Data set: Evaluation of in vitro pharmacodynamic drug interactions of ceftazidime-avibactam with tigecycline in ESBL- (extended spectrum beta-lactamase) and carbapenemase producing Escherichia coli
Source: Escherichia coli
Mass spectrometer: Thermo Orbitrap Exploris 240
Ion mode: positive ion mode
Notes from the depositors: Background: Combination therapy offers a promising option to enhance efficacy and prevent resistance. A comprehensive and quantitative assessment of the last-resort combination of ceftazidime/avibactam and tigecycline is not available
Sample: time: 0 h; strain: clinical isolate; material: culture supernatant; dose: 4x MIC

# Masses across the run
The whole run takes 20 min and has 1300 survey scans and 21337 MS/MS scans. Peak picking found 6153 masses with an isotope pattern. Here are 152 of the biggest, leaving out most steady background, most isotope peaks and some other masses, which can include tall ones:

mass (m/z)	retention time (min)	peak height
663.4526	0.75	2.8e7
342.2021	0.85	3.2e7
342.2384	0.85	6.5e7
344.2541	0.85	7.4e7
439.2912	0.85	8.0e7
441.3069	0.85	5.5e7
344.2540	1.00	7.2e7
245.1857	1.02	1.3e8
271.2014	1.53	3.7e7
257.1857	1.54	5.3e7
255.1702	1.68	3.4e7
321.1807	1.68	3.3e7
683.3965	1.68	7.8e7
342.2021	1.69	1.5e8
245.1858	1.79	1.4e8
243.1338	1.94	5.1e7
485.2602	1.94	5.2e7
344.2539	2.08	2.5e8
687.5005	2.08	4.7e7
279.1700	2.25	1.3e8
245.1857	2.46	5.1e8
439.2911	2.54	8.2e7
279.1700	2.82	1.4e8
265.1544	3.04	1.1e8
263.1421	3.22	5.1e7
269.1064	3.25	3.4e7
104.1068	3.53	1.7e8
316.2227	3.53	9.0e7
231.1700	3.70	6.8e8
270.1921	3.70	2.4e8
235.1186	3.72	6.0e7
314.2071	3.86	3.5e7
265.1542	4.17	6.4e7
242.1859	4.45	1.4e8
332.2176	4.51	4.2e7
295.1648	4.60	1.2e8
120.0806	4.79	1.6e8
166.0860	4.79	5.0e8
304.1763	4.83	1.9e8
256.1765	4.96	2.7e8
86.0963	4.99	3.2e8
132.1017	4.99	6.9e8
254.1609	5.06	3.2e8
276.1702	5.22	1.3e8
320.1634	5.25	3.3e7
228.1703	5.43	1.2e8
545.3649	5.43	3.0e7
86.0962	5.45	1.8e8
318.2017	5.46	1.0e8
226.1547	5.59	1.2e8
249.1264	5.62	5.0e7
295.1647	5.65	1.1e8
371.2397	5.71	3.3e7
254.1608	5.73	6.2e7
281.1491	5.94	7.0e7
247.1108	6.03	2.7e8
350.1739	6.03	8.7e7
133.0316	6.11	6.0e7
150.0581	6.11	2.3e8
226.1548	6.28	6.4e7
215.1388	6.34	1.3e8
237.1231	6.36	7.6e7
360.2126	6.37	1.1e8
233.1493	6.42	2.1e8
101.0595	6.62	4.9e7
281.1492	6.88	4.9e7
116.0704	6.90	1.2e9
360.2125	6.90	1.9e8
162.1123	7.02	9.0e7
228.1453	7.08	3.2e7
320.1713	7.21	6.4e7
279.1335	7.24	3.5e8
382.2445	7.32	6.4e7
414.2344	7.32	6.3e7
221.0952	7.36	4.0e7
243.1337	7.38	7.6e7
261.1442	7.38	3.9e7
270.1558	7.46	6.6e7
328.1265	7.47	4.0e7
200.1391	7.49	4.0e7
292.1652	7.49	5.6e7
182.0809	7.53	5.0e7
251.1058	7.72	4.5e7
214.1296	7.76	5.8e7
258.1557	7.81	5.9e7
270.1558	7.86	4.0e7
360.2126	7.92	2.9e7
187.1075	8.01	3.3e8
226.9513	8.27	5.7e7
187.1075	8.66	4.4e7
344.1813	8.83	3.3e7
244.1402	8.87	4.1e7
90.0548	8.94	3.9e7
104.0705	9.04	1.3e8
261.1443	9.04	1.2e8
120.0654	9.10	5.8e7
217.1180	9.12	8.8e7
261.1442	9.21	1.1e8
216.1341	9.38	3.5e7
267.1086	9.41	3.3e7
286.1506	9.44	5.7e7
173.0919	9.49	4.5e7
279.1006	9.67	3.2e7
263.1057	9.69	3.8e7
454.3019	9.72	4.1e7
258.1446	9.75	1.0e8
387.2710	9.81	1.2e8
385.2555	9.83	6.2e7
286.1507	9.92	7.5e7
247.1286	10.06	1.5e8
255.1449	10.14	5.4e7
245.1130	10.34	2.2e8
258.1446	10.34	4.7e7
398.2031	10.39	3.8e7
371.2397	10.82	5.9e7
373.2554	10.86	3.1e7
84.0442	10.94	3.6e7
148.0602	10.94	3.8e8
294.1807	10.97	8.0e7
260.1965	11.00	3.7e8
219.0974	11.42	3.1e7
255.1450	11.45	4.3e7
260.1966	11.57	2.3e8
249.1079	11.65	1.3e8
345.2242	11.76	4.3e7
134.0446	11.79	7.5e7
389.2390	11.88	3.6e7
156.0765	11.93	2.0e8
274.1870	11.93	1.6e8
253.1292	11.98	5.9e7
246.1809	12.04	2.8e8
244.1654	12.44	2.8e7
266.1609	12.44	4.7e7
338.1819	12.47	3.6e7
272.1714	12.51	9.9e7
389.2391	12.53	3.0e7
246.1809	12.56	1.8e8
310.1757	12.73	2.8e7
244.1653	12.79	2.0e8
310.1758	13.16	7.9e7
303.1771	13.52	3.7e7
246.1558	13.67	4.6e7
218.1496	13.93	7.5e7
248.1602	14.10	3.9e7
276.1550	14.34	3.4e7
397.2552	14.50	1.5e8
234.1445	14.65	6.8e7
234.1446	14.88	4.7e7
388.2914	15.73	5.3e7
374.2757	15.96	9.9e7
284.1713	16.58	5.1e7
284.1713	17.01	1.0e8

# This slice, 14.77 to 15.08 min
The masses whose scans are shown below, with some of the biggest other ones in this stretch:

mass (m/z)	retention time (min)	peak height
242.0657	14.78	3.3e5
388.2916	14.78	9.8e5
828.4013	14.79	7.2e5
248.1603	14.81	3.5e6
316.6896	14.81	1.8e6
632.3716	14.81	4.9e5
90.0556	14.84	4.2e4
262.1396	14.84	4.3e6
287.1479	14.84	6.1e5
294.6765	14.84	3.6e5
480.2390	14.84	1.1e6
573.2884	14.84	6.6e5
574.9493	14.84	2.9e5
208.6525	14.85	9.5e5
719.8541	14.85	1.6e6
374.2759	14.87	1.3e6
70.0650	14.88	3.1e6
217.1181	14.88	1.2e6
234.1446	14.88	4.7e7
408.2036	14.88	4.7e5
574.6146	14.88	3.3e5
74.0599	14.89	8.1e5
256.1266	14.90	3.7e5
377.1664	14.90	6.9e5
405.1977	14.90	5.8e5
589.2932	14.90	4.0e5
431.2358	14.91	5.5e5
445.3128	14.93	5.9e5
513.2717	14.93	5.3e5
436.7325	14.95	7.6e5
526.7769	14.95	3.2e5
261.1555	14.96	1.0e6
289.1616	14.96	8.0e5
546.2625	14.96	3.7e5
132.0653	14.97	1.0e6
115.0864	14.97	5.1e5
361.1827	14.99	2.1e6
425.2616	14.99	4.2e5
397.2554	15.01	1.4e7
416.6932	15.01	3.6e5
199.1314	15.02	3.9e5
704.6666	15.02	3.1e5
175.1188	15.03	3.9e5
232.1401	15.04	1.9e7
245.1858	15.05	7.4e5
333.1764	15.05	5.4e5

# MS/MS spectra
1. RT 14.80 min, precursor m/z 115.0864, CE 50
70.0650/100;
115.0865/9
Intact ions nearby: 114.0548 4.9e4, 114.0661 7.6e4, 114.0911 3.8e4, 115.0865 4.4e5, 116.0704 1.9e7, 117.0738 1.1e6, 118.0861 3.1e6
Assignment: The ion is C5H11N2O+. This scan alone may not settle the call.
Candidates for C5H10N2O [M+H]+, with the chance of each: prolinamide, NC(=O)C1CCCN1: 0.22 | 3-aminopiperidin-2-one, NC1CCCNC1=O: 0.03 | other: 0.75
Fragment ions: 70.0650 C4H8N+ loss of CH3NO | 115.0865 C5H11N2O+ (precursor)

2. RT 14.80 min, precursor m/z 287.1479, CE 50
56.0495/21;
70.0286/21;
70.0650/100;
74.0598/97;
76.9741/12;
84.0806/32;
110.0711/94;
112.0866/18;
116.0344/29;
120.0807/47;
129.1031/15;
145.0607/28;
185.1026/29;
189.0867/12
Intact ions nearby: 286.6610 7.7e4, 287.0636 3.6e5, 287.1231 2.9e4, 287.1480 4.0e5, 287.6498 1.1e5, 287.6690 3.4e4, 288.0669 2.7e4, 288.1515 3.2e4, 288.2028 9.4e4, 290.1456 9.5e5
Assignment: Low-mass fragments fit 120.0807 C8H10N+, 112.0866 C5H10N3+, 110.0711 C5H8N3+, 84.0806 C5H10N+, 74.0598 C3H8NO+, 70.0650 C4H8N+, 70.0286 C3H4NO+, 56.0495 C3H6N+. Possible markers: 120.0807 (phenylalanine immonium), 110.0711 (histidine immonium), 84.0806 (lysine or pipecolate immonium). The spectrum may be mixed.

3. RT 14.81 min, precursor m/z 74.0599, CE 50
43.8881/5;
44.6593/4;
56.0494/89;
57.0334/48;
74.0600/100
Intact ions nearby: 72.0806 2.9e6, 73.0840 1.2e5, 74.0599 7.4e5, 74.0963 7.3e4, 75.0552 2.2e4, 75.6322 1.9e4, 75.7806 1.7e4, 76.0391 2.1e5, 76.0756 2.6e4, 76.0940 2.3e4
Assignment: C3H8NO+; most likely C3H7NO as [M+H]+. No structure assigned.
Candidates for C3H7NO [M+H]+, with the chance of each: Aminoacetone, CC(=O)CN: 0.39 | Propanamide, CCC(N)=O: 0.09 | 2-aminoprop-2-en-1-ol, C=C(N)CO: 0.03 | other: 0.49
Fragment ions: 56.0494 C3H6N+ loss of H2O | 57.0334 C3H5O+ loss of NH3 | 74.0600 C3H8NO+ (precursor)

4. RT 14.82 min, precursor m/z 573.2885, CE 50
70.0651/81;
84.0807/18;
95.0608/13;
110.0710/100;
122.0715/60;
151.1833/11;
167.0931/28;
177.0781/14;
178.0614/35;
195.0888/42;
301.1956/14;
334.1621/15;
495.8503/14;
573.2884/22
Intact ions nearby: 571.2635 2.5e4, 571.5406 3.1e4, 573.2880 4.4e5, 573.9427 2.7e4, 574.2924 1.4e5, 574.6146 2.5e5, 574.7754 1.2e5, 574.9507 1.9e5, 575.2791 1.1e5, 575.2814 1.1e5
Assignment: C25H37N10O6+; most likely C25H36N10O6 as [M+H]+. No structure assigned.
Candidates for C25H36N10O6 [M+H]+, with the chance of each: NCC(=O)NC(Cc1cnc[nH]1)C(=O)NC(CCCN=C(N)N)C(=O)NCC(=O)NC(Cc1ccccc1)C(=O)O: 0.15 | N=C(N)NCCCC(NC(=O)CNC(=O)C(Cc1cnc[nH]1)NC(=O)CN)C(=O)NC(Cc1ccccc1)C(=O)O (in silico): 0.04 | other: 0.81
Fragment ions: 70.0651 C4H8N+ | 84.0807 C5H10N+ | 95.0608 C5H7N2+ | 110.0710 C5H8N3+ | 122.0715 C6H8N3+ | 167.0931 C7H11N4O+ | 177.0781 C10H11NO2+• | 178.0614 C8H8N3O2+ | 195.0888 C10H13NO3+• | 334.1621 C14H20N7O3+ | 573.2884 C25H37N10O6+ (precursor)

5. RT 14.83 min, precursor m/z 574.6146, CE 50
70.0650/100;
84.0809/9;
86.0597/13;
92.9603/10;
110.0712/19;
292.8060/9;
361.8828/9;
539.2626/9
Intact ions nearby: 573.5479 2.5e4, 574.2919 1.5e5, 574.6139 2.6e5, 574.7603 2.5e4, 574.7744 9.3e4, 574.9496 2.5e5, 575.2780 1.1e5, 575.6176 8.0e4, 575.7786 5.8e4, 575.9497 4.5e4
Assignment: Low-mass fragments fit 110.0712 C5H8N3+, 86.0597 C4H8NO+, 84.0809 C5H10N+, 70.0650 C4H8N+. Possible markers: 110.0712 (histidine immonium), 70.0650 (proline immonium). The spectrum may be mixed.

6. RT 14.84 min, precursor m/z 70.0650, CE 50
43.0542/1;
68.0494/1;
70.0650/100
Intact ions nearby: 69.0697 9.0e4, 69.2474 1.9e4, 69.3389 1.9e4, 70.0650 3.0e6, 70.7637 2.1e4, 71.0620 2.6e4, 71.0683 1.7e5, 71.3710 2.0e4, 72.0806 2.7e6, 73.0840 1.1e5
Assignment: The ion is C4H8N+.
Fragment ions: 43.0542 C3H7+ loss of HCN | 70.0650 C4H8N+ (precursor)

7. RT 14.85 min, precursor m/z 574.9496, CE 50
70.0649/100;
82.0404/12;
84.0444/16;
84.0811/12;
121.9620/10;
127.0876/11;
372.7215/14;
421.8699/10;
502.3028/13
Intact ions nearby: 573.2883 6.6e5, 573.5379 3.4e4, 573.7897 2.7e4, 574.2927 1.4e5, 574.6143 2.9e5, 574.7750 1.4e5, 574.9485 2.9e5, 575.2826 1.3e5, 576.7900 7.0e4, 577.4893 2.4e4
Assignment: Low-mass fragments fit 84.0811 C5H10N+, 84.0444 C4H6NO+, 82.0404 C3H4N3+, 70.0649 C4H8N+. Possible markers: 84.0444 (glutamate or glutamine fragment), 70.0649 (proline immonium). The spectrum may be mixed.

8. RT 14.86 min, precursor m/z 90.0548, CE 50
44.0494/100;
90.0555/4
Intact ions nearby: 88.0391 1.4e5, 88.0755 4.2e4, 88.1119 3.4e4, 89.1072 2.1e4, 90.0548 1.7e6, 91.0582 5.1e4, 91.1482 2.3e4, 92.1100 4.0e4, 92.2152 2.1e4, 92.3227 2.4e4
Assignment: C3H8NO2+; most likely C3H7NO2 as [M+H]+. No structure assigned. Likely class: Carboxylic acids and derivatives. This scan alone may not settle the call.
Candidates for C3H7NO2 [M+H]+, with the chance of each: Alanine, CC(N)C(=O)O: 0.28 | Sarcosine, CNCC(=O)O: 0.07 | other: 0.65
Fragment ions: 44.0494 C2H6N+ loss of CH2O2 | 90.0555 C3H8NO2+ (precursor)

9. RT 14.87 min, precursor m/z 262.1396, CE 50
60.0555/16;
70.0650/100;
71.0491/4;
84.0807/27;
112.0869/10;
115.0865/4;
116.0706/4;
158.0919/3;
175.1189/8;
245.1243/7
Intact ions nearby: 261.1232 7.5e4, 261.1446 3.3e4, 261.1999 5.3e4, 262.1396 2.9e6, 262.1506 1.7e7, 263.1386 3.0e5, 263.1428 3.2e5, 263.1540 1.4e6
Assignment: C10H20N3O5+; most likely C10H19N3O5 as [M+H]+. No structure assigned. The spectrum may be mixed.
Fragment ions: 70.0650 C4H8N+ loss of C6H12N2O5 | 71.0491 C4H7O+ loss of C6H13N3O4 | 84.0807 C5H10N+ loss of C5H10N2O5 | 112.0869 C5H10N3+ loss of C5H10O5 | 116.0706 C5H10NO2+ loss of C5H10N2O3

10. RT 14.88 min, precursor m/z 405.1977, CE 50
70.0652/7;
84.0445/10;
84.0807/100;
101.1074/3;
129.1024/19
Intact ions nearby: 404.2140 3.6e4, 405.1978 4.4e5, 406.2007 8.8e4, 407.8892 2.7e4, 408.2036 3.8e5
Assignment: [M+H]+ of C16H28N4O8; a weak lead is Lys-Glu-Glu, NCCCCC(N)C(=O)NC(CCC(=O)O)C(=O)NC(CCC(=O)O)C(=O)O or something close to it.
Candidates for C16H28N4O8 [M+H]+, with the chance of each: Lys-Glu-Glu, NCCCCC(N)C(=O)NC(CCC(=O)O)C(=O)NC(CCC(=O)O)C(=O)O: 0.18 | Glu-Lys-Glu, NCCCCC(NC(=O)C(N)CCC(=O)O)C(=O)NC(CCC(=O)O)C(=O)O: 0.06 | other: 0.76
Fragment ions: 70.0652 C4H8N+ | 84.0445 C4H6NO+ | 84.0807 C5H10N+ | 129.1024 C6H13N2O+

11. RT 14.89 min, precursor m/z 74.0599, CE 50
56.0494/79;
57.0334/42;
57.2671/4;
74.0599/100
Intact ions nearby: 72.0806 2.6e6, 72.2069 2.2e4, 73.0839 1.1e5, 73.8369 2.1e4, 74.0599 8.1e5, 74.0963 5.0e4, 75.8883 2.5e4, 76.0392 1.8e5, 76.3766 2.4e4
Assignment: C3H8NO+; most likely C3H7NO as [M+H]+. No structure assigned.
Candidates for C3H7NO [M+H]+, with the chance of each: Aminoacetone, CC(=O)CN: 0.39 | Propanamide, CCC(N)=O: 0.09 | 2-aminoprop-2-en-1-ol, C=C(N)CO: 0.03 | other: 0.49
Fragment ions: 56.0494 C3H6N+ loss of H2O | 57.0334 C3H5O+ loss of NH3 | 74.0599 C3H8NO+ (precursor)

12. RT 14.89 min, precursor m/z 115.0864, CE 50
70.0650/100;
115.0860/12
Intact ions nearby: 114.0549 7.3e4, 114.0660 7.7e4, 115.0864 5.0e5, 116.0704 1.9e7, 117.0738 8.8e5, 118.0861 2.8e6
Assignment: C5H11N2O+; most likely C5H10N2O as [M+H]+. No structure assigned. Likely class: Carboxylic acids and derivatives.
Fragment ions: 70.0650 C4H8N+ loss of CH3NO | 115.0860 C5H11N2O+ (precursor)

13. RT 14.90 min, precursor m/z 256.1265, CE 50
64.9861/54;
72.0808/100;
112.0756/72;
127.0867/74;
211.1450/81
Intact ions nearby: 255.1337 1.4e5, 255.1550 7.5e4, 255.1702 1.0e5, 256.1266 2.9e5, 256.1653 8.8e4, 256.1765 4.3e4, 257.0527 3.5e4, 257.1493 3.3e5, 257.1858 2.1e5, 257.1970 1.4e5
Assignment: [M+Na]+ of C9H19N3O4; a weak lead is Lysyl-serine, NCCCCC(N)C(=O)NC(CO)C(=O)O or something close to it. Likely class: Carboxylic acids and derivatives. This ion alone may not settle the call.
Fragment ions: 72.0808 C4H10N+ loss of C5H9N2NaO4 | 112.0756 C6H10NO+ loss of C3H9N2NaO3 | 127.0867 C6H11N2O+ loss of C3H8NNaO3

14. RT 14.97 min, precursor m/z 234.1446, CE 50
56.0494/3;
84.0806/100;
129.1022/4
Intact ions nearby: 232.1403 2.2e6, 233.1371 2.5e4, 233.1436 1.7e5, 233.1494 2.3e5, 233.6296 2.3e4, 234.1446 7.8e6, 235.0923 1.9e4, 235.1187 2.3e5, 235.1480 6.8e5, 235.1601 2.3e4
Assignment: Elutes with scan 13, and together they fit one molecule, C9H19N3O4, as [M+Na]+ there and [M+H]+ here. From this scan alone: Likely Seryl-lysine, NCCCCC(NC(=O)C(N)CO)C(=O)O or a close isomer (C9H19N3O4, [M+H]+). Likely class: Carboxylic acids and derivatives.
Fragment ions: 84.0806 C5H10N+ loss of C4H10N2O4 | 129.1022 C6H13N2O+ loss of C3H7NO3

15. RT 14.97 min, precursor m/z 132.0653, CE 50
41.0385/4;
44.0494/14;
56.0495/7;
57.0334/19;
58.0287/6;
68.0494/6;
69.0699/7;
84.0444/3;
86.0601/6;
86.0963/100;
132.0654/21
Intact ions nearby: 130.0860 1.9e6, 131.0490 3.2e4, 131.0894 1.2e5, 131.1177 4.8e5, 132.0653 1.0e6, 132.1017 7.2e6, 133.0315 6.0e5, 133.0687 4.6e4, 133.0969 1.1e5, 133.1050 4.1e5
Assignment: The ion is C5H10NO3+. Some main peaks are unassigned, so the spectrum may be mixed. The spectrum may be mixed.

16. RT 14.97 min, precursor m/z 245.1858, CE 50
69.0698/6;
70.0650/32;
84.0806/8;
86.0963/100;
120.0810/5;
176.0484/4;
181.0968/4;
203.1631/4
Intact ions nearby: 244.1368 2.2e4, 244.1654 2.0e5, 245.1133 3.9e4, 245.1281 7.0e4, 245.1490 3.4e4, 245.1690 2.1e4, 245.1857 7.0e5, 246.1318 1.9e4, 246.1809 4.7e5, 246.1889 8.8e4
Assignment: [M+H]+ of C12H24N2O3; a weak lead is H-Leu-Ile-OH, CCC(C)C(NC(=O)C(N)CC(C)C)C(=O)O or something close to it. Likely class: Carboxylic acids and derivatives.
Fragment ions: 69.0698 C5H9+ loss of C7H16N2O3 | 70.0650 C4H8N+ loss of C8H17NO3 | 84.0806 C5H10N+ loss of C7H15NO3 | 86.0963 C5H12N+ loss of C7H13NO3 | 120.0810 C8H10N+ | 203.1631 C11H23O3+ loss of CH2N2

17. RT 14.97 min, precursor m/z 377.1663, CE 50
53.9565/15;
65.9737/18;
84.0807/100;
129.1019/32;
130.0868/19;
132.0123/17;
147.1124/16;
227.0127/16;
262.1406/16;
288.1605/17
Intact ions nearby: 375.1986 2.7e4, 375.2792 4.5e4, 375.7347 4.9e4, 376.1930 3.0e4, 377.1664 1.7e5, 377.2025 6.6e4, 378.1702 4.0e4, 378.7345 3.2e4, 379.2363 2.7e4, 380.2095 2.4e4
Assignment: [M+H]+ of C14H24N4O8; a weak lead is aspartylaspartyllysine, NCCCCC(NC(=O)C(CC(=O)O)NC(=O)C(N)CC(=O)O)C(=O)O or something close to it.
Fragment ions: 84.0807 C5H10N+ | 129.1019 C6H13N2O+ | 130.0868 C6H12NO2+ | 147.1124 C6H15N2O2+

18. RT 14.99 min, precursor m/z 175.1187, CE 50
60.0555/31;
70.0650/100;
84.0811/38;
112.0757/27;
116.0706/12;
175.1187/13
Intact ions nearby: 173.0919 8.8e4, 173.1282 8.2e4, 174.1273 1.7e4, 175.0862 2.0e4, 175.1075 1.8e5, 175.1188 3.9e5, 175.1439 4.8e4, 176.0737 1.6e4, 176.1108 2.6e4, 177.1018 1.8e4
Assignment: [M+H]+ of C6H14N4O2, probably Arginine, NC(N)=NCCCC(N)C(=O)O. Likely class: Carboxylic acids and derivatives.
Candidates for C6H14N4O2 [M+H]+, with the chance of each: Arginine, NC(N)=NCCCC(N)C(=O)O: 0.75 | other: 0.25
Fragment ions: 70.0650 C4H8N+ loss of C2H7N3O2 | 84.0811 C5H10N+ loss of CH5N3O2 | 116.0706 C5H10NO2+ loss of CH5N3 | 175.1187 C6H15N4O2+ (precursor)

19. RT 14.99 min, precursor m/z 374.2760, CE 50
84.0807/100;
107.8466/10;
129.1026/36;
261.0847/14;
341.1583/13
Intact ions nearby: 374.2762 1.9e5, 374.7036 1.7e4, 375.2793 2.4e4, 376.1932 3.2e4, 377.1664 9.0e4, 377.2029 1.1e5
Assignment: C17H36N5O4+; most likely C17H35N5O4 as [M+H]+. No structure assigned. This scan alone may not settle the call.
Candidates for C17H35N5O4 [M+H]+, with the chance of each: Lys-Lys-Val, CC(C)C(NC(=O)C(CCCCN)NC(=O)C(N)CCCCN)C(=O)O: 0.17 | lysylvalyllysine, CC(C)C(NC(=O)C(N)CCCCN)C(=O)NC(CCCCN)C(=O)O: 0.07 | other: 0.76
Fragment ions: 84.0807 C5H10N+ | 129.1026 C6H13N2O+

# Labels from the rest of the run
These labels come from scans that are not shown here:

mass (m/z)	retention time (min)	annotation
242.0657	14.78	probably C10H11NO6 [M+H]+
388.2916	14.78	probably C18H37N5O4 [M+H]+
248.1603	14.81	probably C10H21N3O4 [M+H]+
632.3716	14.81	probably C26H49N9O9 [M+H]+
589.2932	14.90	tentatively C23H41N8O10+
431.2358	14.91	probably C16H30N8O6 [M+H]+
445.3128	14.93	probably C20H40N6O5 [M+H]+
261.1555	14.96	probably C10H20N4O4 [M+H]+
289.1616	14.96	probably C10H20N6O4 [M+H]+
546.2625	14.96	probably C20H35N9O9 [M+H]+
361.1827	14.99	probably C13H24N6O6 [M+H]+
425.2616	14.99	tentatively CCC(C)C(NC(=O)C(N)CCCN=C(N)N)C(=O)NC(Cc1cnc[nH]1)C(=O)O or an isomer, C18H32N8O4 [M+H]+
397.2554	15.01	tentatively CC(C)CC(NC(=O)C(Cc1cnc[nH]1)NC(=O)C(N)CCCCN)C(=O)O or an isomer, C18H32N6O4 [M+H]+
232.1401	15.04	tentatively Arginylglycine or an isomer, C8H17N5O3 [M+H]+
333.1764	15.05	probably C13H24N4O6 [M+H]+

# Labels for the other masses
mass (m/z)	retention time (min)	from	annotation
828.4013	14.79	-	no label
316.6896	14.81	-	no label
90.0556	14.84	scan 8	probably C3H7NO2 [M+H]+
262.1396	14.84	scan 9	probably C10H19N3O5 [M+H]+ (the spectrum may be mixed)
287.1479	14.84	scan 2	no label
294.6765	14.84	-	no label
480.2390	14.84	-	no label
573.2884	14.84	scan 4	probably C25H36N10O6 [M+H]+
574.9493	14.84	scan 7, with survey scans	probably an isotope peak of 574.6146
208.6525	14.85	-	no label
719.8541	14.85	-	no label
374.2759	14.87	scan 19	probably C17H35N5O4 [M+H]+
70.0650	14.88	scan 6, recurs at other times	C4H8N+ (perhaps background, or a peak's tail)
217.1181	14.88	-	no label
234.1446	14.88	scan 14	likely Seryl-lysine or an isomer, C9H19N3O4 [M+H]+
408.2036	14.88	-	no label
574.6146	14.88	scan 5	no label
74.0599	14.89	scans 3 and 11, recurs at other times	probably C3H7NO [M+H]+ (perhaps background, or a peak's tail)
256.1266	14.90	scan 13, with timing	tentatively Lysyl-serine or an isomer, C9H19N3O4 [M+Na]+, though it may just be [M+Na]+ of the molecule that gives 234.1446 (likely Seryl-lysine or an isomer)
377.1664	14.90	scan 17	tentatively aspartylaspartyllysine or an isomer, C14H24N4O8 [M+H]+
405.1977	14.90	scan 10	tentatively Lys-Glu-Glu or an isomer, C16H28N4O8 [M+H]+
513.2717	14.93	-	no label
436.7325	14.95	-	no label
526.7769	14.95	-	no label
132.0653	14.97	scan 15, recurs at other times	probably C5H10NO3+ (the spectrum may be mixed) (perhaps background, or a peak's tail)
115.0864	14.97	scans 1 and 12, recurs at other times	probably C5H10N2O [M+H]+ (perhaps background, or a peak's tail)
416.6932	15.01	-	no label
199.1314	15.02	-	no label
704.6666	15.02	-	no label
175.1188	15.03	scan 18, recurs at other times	likely Arginine, C6H14N4O2 [M+H]+ (perhaps background, or a peak's tail)
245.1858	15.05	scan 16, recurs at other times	tentatively H-Leu-Ile-OH or an isomer, C12H24N2O3 [M+H]+ (perhaps background, or a peak's tail)